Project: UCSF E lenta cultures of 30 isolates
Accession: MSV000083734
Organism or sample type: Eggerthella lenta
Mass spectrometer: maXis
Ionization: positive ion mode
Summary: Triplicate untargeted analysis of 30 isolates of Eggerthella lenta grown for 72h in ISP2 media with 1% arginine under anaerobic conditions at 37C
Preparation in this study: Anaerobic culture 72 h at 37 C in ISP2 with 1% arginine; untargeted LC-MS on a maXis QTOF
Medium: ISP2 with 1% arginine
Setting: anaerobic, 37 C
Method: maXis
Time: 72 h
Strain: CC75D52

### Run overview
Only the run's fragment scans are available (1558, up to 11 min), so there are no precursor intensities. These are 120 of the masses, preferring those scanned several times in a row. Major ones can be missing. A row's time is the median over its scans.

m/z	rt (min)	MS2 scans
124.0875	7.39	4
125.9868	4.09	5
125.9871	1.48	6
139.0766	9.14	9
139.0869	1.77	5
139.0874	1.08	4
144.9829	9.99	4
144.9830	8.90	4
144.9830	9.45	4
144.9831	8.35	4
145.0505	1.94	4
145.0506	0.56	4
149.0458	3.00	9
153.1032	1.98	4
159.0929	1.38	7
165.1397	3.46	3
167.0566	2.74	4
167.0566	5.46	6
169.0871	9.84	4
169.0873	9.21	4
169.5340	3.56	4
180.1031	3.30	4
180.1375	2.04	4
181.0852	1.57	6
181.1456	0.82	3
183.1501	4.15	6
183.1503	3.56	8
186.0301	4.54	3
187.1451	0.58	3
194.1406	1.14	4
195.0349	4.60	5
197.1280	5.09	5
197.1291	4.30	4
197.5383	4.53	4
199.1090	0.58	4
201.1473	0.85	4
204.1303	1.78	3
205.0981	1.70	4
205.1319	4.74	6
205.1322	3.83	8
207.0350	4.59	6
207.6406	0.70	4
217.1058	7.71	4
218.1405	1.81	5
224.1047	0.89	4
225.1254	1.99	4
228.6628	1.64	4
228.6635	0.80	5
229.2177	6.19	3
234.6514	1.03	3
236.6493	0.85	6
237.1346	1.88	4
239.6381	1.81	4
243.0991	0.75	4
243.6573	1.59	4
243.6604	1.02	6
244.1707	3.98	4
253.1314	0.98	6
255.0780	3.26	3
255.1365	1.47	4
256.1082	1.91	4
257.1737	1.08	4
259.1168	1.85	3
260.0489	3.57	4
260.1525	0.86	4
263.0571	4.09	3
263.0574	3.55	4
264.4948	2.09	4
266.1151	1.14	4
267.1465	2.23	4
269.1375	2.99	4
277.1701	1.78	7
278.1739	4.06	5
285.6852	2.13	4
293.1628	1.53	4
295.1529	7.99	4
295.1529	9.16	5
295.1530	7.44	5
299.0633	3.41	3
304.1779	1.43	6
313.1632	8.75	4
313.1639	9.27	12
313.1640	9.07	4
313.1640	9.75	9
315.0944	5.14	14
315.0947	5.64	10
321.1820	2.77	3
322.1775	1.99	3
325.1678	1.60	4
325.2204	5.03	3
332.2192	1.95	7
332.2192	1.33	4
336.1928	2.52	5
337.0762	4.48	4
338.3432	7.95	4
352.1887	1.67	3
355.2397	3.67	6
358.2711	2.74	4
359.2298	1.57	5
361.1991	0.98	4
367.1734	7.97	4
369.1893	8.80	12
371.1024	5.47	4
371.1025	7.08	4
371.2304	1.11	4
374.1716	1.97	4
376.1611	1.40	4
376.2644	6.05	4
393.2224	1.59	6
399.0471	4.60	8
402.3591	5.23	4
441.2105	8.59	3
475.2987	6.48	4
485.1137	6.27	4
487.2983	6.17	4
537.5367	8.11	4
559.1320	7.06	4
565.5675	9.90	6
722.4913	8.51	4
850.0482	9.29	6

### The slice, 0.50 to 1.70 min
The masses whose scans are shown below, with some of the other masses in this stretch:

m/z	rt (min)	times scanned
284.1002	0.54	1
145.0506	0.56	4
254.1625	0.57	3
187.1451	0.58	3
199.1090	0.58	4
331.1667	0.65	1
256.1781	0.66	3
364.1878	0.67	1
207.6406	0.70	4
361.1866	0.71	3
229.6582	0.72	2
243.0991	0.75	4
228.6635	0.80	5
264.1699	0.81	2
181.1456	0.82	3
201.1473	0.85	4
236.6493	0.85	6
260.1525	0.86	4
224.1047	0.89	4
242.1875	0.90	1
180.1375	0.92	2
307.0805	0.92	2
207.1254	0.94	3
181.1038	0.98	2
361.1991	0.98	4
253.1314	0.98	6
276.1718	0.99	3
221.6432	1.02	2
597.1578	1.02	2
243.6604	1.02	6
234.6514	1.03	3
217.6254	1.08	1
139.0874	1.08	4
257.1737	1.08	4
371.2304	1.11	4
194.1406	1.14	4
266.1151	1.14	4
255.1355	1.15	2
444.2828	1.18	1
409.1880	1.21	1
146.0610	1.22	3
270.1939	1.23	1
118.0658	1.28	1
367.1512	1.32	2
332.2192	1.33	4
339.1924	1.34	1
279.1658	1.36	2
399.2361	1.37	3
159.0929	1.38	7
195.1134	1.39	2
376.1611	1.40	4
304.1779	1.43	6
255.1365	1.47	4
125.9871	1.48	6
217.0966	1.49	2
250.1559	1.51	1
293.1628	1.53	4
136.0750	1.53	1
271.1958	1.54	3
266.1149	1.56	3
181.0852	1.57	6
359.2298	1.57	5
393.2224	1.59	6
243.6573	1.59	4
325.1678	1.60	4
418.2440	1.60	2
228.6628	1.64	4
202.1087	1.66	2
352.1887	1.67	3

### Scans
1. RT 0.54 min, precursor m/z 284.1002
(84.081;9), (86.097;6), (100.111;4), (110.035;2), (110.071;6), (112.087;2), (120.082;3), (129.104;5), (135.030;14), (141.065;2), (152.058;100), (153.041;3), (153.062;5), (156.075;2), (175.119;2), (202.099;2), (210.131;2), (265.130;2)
C10H14N5O5+; most likely C10H13N5O5 as [M+H]+. No structure assigned. Confidence 0.94.
Chance of each structure for C10H13N5O5 [M+H]+:
  Guanosine, Nc1nc2c(ncn2C2OC(CO)C(O)C2O)c(=O)[nH]1, p=41%
  none of these, p=59%
Fragment ions:
  84.081 C5H10N+
  110.071 C5H8N3+ loss of C5H6N2O5
  135.030 C5H3N4O+ loss of C5H11NO4
  152.058 C5H6N5O+ loss of C5H8O4

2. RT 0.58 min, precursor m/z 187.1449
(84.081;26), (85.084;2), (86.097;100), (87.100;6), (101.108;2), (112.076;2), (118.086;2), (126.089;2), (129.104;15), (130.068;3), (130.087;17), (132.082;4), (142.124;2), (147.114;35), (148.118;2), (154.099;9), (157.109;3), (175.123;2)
The ion is C9H19N2O2+. Confidence 0.97.
Fragment ions:
  84.081 C5H10N+ loss of C4H9NO2
  86.097 C5H12N+ loss of C4H7NO2
  130.087 C6H12NO2+ loss of C3H7N
  147.114 C6H15N2O2+ loss of C3H4

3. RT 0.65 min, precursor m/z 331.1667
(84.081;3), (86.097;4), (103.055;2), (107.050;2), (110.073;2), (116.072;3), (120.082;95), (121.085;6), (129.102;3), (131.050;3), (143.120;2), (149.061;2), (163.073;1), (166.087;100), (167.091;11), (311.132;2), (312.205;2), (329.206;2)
The ion is C18H23N2O4+. Confidence 1.00. Likely class: Carboxylic acids and derivatives.
Fragment ions:
  120.082 C8H10N+
  166.087 C9H12NO2+ loss of C9H11NO2

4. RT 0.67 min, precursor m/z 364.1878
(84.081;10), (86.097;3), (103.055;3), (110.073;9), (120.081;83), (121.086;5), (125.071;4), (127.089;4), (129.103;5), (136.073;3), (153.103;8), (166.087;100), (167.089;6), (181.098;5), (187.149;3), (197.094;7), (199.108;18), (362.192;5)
C18H26N3O5+; most likely C18H25N3O5 as [M+H]+. No structure assigned. Confidence 0.95.
Fragment ions:
  84.081 C5H10N+
  120.081 C8H10N+
  129.103 C6H13N2O+
  153.103 C8H13N2O+
  166.087 C9H12NO2+ loss of C9H14N2O3
  181.098 C9H13N2O2+ loss of C9H13NO3
  197.094 C9H13N2O3+ loss of C9H13NO2
  199.108 C9H15N2O3+ loss of C9H11NO2

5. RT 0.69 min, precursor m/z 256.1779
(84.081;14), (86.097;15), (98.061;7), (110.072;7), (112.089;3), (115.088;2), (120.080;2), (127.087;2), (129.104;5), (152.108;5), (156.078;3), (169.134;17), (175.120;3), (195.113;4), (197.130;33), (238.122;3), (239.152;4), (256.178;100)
C11H22N5O2+; most likely C11H21N5O2 as [M+H]+. No structure assigned. Confidence 0.91. Likely class: Carboxylic acids and derivatives.
Chance of each structure for C11H21N5O2 [M+H]+:
  CC(C)C1NC(=O)C(CCCNC(=N)N)NC1=O (in silico), p=11%
  none of these, p=89%
Fragment ions:
  84.081 C5H10N+ loss of C6H12N4O2
  86.097 C5H12N+ loss of C6H10N4O2
  98.061 C5H8NO+ loss of C6H14N4O
  110.072 C5H8N3+ loss of C6H14N2O2
  120.080 C8H10N+ loss of C3H12N4O2
  127.087 C6H11N2O+ loss of C5H11N3O
  129.104 C6H13N2O+ loss of C5H9N3O
  152.108 C9H14NO+ loss of C2H8N4O
  156.078 C6H10N3O2+ loss of C5H12N2
  169.134 C9H17N2O+ loss of C2H5N3O
  175.120 C6H15N4O2+ loss of C5H7N
  195.113 C10H15N2O2+ loss of CH7N3
  197.130 C10H17N2O2+ loss of CH5N3
  239.152 C11H19N4O2+ loss of NH3
  256.178 precursor

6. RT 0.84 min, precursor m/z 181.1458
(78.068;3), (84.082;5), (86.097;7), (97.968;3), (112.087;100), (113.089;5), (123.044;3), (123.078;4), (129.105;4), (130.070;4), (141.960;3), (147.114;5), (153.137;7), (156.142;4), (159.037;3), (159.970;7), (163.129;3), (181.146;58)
C9H17N4+; most likely C9H16N4 as [M+H]+. No structure assigned. A better scan would help confirm this. Confidence 0.75.
Fragment ions:
  84.082 C5H10N+ loss of C4H7N3
  86.097 C5H12N+ loss of C4H5N3
  112.087 C5H10N3+ loss of C4H7N
  181.146 precursor

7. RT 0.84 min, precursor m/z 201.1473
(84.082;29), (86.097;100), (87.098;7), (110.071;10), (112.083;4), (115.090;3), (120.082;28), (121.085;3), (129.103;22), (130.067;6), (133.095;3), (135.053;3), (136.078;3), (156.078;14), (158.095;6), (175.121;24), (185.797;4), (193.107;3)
Fragments with one fitting formula: 129.103 C6H13N2O+.

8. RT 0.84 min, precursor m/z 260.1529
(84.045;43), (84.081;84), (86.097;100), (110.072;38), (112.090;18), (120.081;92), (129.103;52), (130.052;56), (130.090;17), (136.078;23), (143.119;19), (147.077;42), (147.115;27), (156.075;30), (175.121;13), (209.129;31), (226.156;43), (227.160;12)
Ion formula probably C13H18N5O+. The call may need more than this one scan. Confidence 0.53.
Chance of each structure for C13H17N5O [M+H]+:
  1,N6-Hydroxy-epoxyoctenal-adenine, CCCCCC(O)c1cnc2c3[nH]cnc3ncn12, p=31%
  none of these, p=69%
Fragment ions:
  84.045 C4H6NO+ loss of C9H12N4
  84.081 C5H10N+ loss of C8H8N4O
  86.097 C5H12N+ loss of C8H6N4O
  110.072 C5H8N3+ loss of C8H10N2O
  120.081 C8H10N+ loss of C5H8N4O
  129.103 C6H13N2O+ loss of C7H5N3
  130.052 C8H6N2+•

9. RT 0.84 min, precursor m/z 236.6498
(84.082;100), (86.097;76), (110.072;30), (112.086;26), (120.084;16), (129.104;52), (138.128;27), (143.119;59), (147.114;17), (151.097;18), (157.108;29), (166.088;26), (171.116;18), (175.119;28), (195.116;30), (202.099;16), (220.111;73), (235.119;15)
Unknown.

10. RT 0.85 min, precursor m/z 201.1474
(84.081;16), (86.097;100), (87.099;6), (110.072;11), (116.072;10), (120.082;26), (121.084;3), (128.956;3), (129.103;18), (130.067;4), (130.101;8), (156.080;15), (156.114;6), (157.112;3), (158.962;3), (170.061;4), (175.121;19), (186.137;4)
Fragments with one fitting formula: 129.103 C6H13N2O+.

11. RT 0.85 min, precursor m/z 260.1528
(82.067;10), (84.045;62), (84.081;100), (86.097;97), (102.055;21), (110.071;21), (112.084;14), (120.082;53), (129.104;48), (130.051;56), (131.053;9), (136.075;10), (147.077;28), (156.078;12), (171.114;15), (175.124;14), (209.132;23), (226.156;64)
Fragments with one fitting formula: 110.071 C5H8N3+, 86.097 C5H12N+, 84.081 C5H10N+, 84.045 C4H6NO+. Commonly read as 110.071 (histidine immonium), 86.097 (leucine or isoleucine immonium), 84.081 (lysine or pipecolate immonium), though other structures fit.

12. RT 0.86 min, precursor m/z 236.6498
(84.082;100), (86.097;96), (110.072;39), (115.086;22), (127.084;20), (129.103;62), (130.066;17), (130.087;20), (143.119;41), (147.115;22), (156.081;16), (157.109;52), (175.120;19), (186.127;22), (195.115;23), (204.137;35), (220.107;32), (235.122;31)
Unassigned.

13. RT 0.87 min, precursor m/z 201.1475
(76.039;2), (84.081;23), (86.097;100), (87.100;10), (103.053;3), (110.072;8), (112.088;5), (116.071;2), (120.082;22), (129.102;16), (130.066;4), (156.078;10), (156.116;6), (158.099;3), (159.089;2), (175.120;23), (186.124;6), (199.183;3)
Unknown.

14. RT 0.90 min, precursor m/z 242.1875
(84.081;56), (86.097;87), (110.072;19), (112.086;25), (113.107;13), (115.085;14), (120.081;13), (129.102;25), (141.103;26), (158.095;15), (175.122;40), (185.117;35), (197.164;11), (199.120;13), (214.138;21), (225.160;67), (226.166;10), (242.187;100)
C12H24N3O2+; most likely C12H23N3O2 as [M+H]+. No structure assigned. Confidence 0.83.
Chance of each structure for C12H23N3O2 [M+H]+:
  3-(4-aminobutyl)-6-(2-methylpropyl)piperazine-2,5-dione, CC(C)CC1NC(=O)C(CCCCN)NC1=O, p=10%
  3-(4-aminobutyl)-6-[(2S)-butan-2-yl]piperazine-2,5-dione, CCC(C)C1NC(=O)C(CCCCN)NC1=O (in silico), p=3%
  none of these, p=87%
Fragment ions:
  84.081 C5H10N+ loss of C7H14N2O2
  86.097 C5H12N+ loss of C7H12N2O2
  110.072 C5H8N3+ loss of C7H16O2
  113.107 C6H13N2+ loss of C6H11NO2
  120.081 C8H10N+
  129.102 C6H13N2O+ loss of C6H11NO
  141.103 C7H13N2O+ loss of C5H11NO
  225.160 C12H21N2O2+ loss of NH3
  242.187 precursor

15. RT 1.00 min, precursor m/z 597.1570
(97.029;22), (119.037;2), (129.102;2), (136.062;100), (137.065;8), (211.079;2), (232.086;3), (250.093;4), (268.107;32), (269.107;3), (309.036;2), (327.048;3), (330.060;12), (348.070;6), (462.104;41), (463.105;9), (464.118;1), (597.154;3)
C20H26N10O10P+; most likely C20H25N10O10P as [M+H]+. No structure assigned. Confidence 0.99. Likely class: Purine nucleotides.
Chance of each structure for C20H25N10O10P [M+H]+:
  Nc1ncnc2c1ncn2C1OC(COP(=O)(O)OC2C(CO)OC(n3cnc4c(N)ncnc43)C2O)C(O)C1O, p=46%
  Nc1ncnc2c1ncn2C1OC(COP(=O)(O)OC2C(O)C(CO)OC2n2cnc3c(N)ncnc32)C(O)C1O, p=18%
  Nc1ncnc2c1ncn2C1OC(COP(=O)(O)OCC2OC(n3cnc4c(N)ncnc43)C(O)C2O)C(O)C1O, p=3%
  Nc1ncnc2c1ncn2C1OC(CO)C(OP(=O)(O)OC2C(CO)OC(n3cnc4c(N)ncnc43)C2O)C1O, p=3%
  none of these, p=30%
Fragment ions:
  97.029 C5H5O2+
  136.062 C5H6N5+
  597.154 precursor

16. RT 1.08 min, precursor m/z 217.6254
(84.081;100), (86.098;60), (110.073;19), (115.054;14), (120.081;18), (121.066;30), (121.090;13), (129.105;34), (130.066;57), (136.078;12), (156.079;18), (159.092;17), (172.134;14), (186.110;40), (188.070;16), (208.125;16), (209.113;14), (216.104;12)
No confident match or formula.

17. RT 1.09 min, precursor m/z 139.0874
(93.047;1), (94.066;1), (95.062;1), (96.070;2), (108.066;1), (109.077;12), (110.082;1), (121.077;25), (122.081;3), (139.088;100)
C7H11N2O+; most likely C7H10N2O as [M+H]+. No structure assigned. Confidence 0.93.
Chance of each structure for C7H10N2O [M+H]+:
  2-(3-methylpyrazin-2-yl)ethanol, Cc1nccnc1CCO, p=30%
  2-(6-methylpyrazin-2-yl)ethanol, Cc1cncc(CCO)n1, p=21%
  2-(5-methylpyrazin-2-yl)ethanol, Cc1cnc(CCO)cn1, p=5%
  3-(2-methyl-1H-imidazol-5-yl)prop-2-en-1-ol, Cc1ncc(C=CCO)[nH]1, p=3%
  none of these, p=41%
Fragment ions:
  109.077 C6H9N2+ loss of CH2O
  121.077 C7H9N2+ loss of H2O
  139.088 precursor

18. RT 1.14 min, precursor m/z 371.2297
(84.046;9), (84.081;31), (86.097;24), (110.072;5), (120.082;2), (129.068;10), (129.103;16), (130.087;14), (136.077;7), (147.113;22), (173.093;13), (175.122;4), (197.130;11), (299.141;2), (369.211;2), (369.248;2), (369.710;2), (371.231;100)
The ion is C17H31N4O5+. Confidence 1.00.
Chance of each structure:
  Pyroglutamylisoleucyllysine, CCC(C)C(NC(=O)C1CCC(=O)N1)C(=O)NC(CCCCN)C(=O)O as [M+H]+, p=21%
  PyroGlu-Leu-Lys, CC(C)CC(NC(=O)C1CCC(=O)N1)C(=O)NC(CCCCN)C(=O)O as [M+H]+, p=7%
  glutamylisoleucyllysine, CCC(C)C(NC(=O)C(N)CCC(=O)O)C(=O)NC(CCCCN)C(=O)O as [M+H-H2O]+, p=4%
  glutamylleucyllysine, CC(C)CC(NC(=O)C(N)CCC(=O)O)C(=O)NC(CCCCN)C(=O)O as [M+H-H2O]+, p=4%
  none of these, p=64%
Fragment ions:
  84.081 C5H10N+
  86.097 C5H12N+
  110.072 C5H8N3+
  120.082 C8H10N+
  129.103 C6H13N2O+
  130.087 C6H12NO2+
  136.077 C8H10NO+
  147.113 C6H15N2O2+
  173.093 C7H13N2O3+ loss of C10H18N2O2
  197.130 C10H17N2O2+ loss of C7H14N2O3
  371.231 precursor

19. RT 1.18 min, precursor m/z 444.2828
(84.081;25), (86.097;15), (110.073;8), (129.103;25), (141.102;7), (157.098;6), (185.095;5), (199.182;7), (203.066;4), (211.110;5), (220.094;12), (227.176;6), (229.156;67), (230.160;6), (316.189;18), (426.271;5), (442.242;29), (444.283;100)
C20H38N5O6+; most likely C20H37N5O6 as [M+H]+. No structure assigned. Confidence 0.99.
Fragment ions:
  84.081 C5H10N+
  86.097 C5H12N+
  129.103 C6H13N2O+
  141.102 C7H13N2O+
  157.098 C7H13N2O2+
  199.182 C11H23N2O+
  203.066 C7H11N2O5+
  220.094 C7H14N3O5+
  227.176 C12H23N2O2+
  229.156 C11H21N2O3+
  426.271 C20H36N5O5+ loss of H2O
  444.283 precursor

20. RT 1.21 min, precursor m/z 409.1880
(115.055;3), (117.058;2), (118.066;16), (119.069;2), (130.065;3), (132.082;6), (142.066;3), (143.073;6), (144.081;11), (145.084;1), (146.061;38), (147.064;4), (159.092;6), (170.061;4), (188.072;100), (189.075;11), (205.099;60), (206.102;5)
The ion is C22H25N4O4+. Confidence 0.99. Likely class: Indoles and derivatives.
Fragment ions:
  118.066 C8H8N+
  132.082 C9H10N+
  144.081 C10H10N+
  146.061 C9H8NO+
  159.092 C10H11N2+
  170.061 C11H8NO+
  188.072 C11H10NO2+
  205.099 C11H13N2O2+

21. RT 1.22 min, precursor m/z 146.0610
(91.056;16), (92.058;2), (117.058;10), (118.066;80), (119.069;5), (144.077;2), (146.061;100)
The ion is C9H8NO+. May be an in-source fragment. Confidence 1.00.
Fragment ions:
  117.058 C8H7N+•
  118.066 C8H8N+ loss of CO
  146.061 precursor

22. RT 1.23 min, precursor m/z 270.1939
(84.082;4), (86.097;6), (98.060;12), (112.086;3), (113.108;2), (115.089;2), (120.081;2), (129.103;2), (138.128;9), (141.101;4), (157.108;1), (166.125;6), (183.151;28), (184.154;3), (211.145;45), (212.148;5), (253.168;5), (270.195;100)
C12H24N5O2+; most likely C12H23N5O2 as [M+H]+. No structure assigned. Confidence 0.96. Likely class: Carboxylic acids and derivatives.
Chance of each structure for C12H23N5O2 [M+H]+:
  cyclo(L-Leu-Arg), CC(C)CC1NC(=O)C(CCCNC(=N)N)NC1=O, p=44%
  CCC(C)C1NC(=O)C(CCCNC(=N)N)NC1=O (in silico), p=7%
  none of these, p=49%
Fragment ions:
  84.082 C5H10N+ loss of C7H14N4O2
  86.097 C5H12N+ loss of C7H12N4O2
  98.060 C5H8NO+ loss of C7H16N4O
  120.081 C8H10N+ loss of C4H14N4O2
  129.103 C6H13N2O+ loss of C6H11N3O
  138.128 C9H16N+ loss of C3H8N4O2
  183.151 C10H19N2O+ loss of C2H5N3O
  211.145 C11H19N2O2+ loss of CH5N3
  253.168 C12H21N4O2+ loss of NH3
  270.195 precursor

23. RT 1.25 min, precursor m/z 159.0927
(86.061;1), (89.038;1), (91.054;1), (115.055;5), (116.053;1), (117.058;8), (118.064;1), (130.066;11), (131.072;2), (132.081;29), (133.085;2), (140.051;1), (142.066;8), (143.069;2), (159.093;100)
C10H11N2+; most likely C10H10N2 as [M+H]+. No structure assigned. Confidence 0.93. Likely class: Indoles and derivatives.
Chance of each structure for C10H10N2 [M+H]+:
  1,2,3,4-tetrahydropyrrolo[2,3-b]indole, c1ccc2c3c([nH]c2c1)NCC3, p=39%
  3-(aziridin-2-yl)-1H-indole, c1ccc2c(C3CN3)c[nH]c2c1, p=10%
  2-(1H-indol-3-yl)ethanimine, N=CCc1c[nH]c2ccccc12, p=6%
  none of these, p=45%
Fragment ions:
  115.055 C9H7+ loss of CH4N2
  117.058 C8H7N+•
  130.066 C9H8N+ loss of CH3N
  132.081 C9H10N+ loss of HCN
  142.066 C10H8N+ loss of NH3
  159.093 precursor

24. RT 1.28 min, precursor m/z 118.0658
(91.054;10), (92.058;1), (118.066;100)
The ion is C8H8N+. Confidence 0.98.
Fragment ions:
  91.054 C7H7+ loss of HCN
  118.066 precursor

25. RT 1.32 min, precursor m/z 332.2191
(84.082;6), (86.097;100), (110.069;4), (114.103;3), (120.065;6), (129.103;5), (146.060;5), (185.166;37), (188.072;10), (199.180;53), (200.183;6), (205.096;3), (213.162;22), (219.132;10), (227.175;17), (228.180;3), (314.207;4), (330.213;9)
C15H30N3O5+; most likely C15H29N3O5 as [M+H]+. No structure assigned. Confidence 0.95. Likely class: Polypeptides.
Chance of each structure for C15H29N3O5 [M+H]+:
  Ile-Val-Thr, CCC(C)C(N)C(=O)NC(C(=O)NC(C(=O)O)C(C)O)C(C)C, p=26%
  Leu-Val-Thr, CC(C)CC(N)C(=O)NC(C(=O)NC(C(=O)O)C(C)O)C(C)C, p=21%
  none of these, p=53%
Fragment ions:
  84.082 C5H10N+
  86.097 C5H12N+
  120.065 C4H10NO3+
  129.103 C6H13N2O+
  146.060 C9H8NO+
  185.166 C10H21N2O+ loss of C5H9NO4
  199.180 C11H23N2O+ loss of C4H7NO4
  227.175 C12H23N2O2+ loss of C3H7NO3
  314.207 C15H28N3O4+ loss of H2O

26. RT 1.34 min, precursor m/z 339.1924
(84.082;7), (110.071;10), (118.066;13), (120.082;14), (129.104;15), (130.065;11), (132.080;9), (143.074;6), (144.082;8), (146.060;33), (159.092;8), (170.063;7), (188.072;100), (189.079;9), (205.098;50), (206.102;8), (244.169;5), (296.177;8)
Fragments with one fitting formula: 132.080 C9H10N+, 130.065 C9H8N+, 120.082 C8H10N+, 118.066 C8H8N+, 110.071 C5H8N3+, 84.082 C5H10N+.

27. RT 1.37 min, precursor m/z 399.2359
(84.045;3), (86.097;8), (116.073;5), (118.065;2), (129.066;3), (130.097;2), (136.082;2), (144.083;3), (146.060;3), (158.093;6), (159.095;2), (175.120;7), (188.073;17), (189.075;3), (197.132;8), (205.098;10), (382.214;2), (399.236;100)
Ion formula probably C17H31N6O5+. Confidence 0.67.
Fragment ions:
  84.045 C4H6NO+
  86.097 C5H12N+
  118.065 C8H8N+
  129.066 C5H9N2O2+
  130.097 C5H12N3O+
  146.060 C9H8NO+
  158.093 C6H12N3O2+
  205.098 C11H13N2O2+ loss of C6H18N4O3
  399.236 precursor

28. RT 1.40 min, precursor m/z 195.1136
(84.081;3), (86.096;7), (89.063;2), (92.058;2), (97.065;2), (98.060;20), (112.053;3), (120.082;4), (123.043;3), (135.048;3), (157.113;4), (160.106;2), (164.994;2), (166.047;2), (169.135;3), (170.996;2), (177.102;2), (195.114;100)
The ion is C10H15N2O2+. Confidence 0.91.
Fragment ions:
  84.081 C5H10N+ loss of C5H5NO2
  86.096 C5H12N+ loss of C5H3NO2
  97.065 C6H9O+ loss of C4H6N2O
  98.060 C5H8NO+ loss of C5H7NO
  120.082 C8H10N+ loss of C2H5NO2
  177.102 C10H13N2O+ loss of H2O
  195.114 precursor

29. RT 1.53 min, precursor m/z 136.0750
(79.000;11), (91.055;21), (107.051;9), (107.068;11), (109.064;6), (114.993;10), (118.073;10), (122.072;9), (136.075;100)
Ion formula probably C8H10NO+. This ion alone may not settle the call.

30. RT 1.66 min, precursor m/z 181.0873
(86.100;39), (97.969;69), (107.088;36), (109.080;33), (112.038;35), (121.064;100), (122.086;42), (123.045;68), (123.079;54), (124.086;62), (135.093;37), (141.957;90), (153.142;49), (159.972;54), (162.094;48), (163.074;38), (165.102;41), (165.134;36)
Fragments with one fitting formula: 123.045 C7H7O2+.

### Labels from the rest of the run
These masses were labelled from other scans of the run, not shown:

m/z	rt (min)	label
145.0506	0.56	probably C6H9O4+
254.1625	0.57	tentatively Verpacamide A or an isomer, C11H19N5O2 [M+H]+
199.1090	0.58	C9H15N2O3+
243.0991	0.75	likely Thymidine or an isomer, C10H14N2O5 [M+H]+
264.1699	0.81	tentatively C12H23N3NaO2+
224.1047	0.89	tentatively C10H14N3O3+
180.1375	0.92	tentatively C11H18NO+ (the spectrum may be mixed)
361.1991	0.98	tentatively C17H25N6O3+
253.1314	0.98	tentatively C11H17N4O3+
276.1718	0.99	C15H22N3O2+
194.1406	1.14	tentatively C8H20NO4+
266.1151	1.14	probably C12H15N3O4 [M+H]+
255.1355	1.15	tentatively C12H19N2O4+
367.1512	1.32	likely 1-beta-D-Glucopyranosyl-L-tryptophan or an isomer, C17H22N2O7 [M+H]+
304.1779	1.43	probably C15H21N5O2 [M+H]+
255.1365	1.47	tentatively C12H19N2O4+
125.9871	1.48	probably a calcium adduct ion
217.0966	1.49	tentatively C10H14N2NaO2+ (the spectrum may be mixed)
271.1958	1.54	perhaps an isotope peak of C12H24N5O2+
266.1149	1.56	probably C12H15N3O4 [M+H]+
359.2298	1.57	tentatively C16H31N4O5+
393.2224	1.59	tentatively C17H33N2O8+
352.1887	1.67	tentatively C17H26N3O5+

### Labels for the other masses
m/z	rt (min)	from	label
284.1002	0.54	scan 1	probably C10H13N5O5 [M+H]+
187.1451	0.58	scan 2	C9H19N2O2+
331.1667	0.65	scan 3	C18H23N2O4+
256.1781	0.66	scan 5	probably C11H21N5O2 [M+H]+
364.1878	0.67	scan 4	probably C18H25N3O5 [M+H]+
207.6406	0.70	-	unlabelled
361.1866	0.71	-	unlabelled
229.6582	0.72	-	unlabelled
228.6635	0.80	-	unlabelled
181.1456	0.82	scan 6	probably C9H16N4 [M+H]+
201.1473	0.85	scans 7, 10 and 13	unlabelled
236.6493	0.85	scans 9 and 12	unlabelled
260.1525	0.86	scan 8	tentatively C13H18N5O+
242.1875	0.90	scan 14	probably C12H23N3O2 [M+H]+
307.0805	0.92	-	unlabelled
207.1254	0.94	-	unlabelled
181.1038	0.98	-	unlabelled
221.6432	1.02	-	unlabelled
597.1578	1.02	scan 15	probably C20H25N10O10P [M+H]+
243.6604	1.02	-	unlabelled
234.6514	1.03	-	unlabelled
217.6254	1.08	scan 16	unlabelled
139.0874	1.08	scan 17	probably C7H10N2O [M+H]+
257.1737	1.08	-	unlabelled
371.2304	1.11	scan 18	C17H31N4O5+
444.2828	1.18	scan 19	probably C20H37N5O6 [M+H]+
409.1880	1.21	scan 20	C22H25N4O4+
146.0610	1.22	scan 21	C9H8NO+
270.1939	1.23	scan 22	probably C12H23N5O2 [M+H]+
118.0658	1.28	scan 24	C8H8N+
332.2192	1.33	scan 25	probably C15H29N3O5 [M+H]+
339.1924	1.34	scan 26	unlabelled
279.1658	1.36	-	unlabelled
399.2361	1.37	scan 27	tentatively C17H31N6O5+
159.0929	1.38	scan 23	probably C10H10N2 [M+H]+
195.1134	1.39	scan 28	C10H15N2O2+
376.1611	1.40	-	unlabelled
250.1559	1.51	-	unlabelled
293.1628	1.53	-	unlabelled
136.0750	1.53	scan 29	tentatively C8H10NO+
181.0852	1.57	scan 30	unlabelled
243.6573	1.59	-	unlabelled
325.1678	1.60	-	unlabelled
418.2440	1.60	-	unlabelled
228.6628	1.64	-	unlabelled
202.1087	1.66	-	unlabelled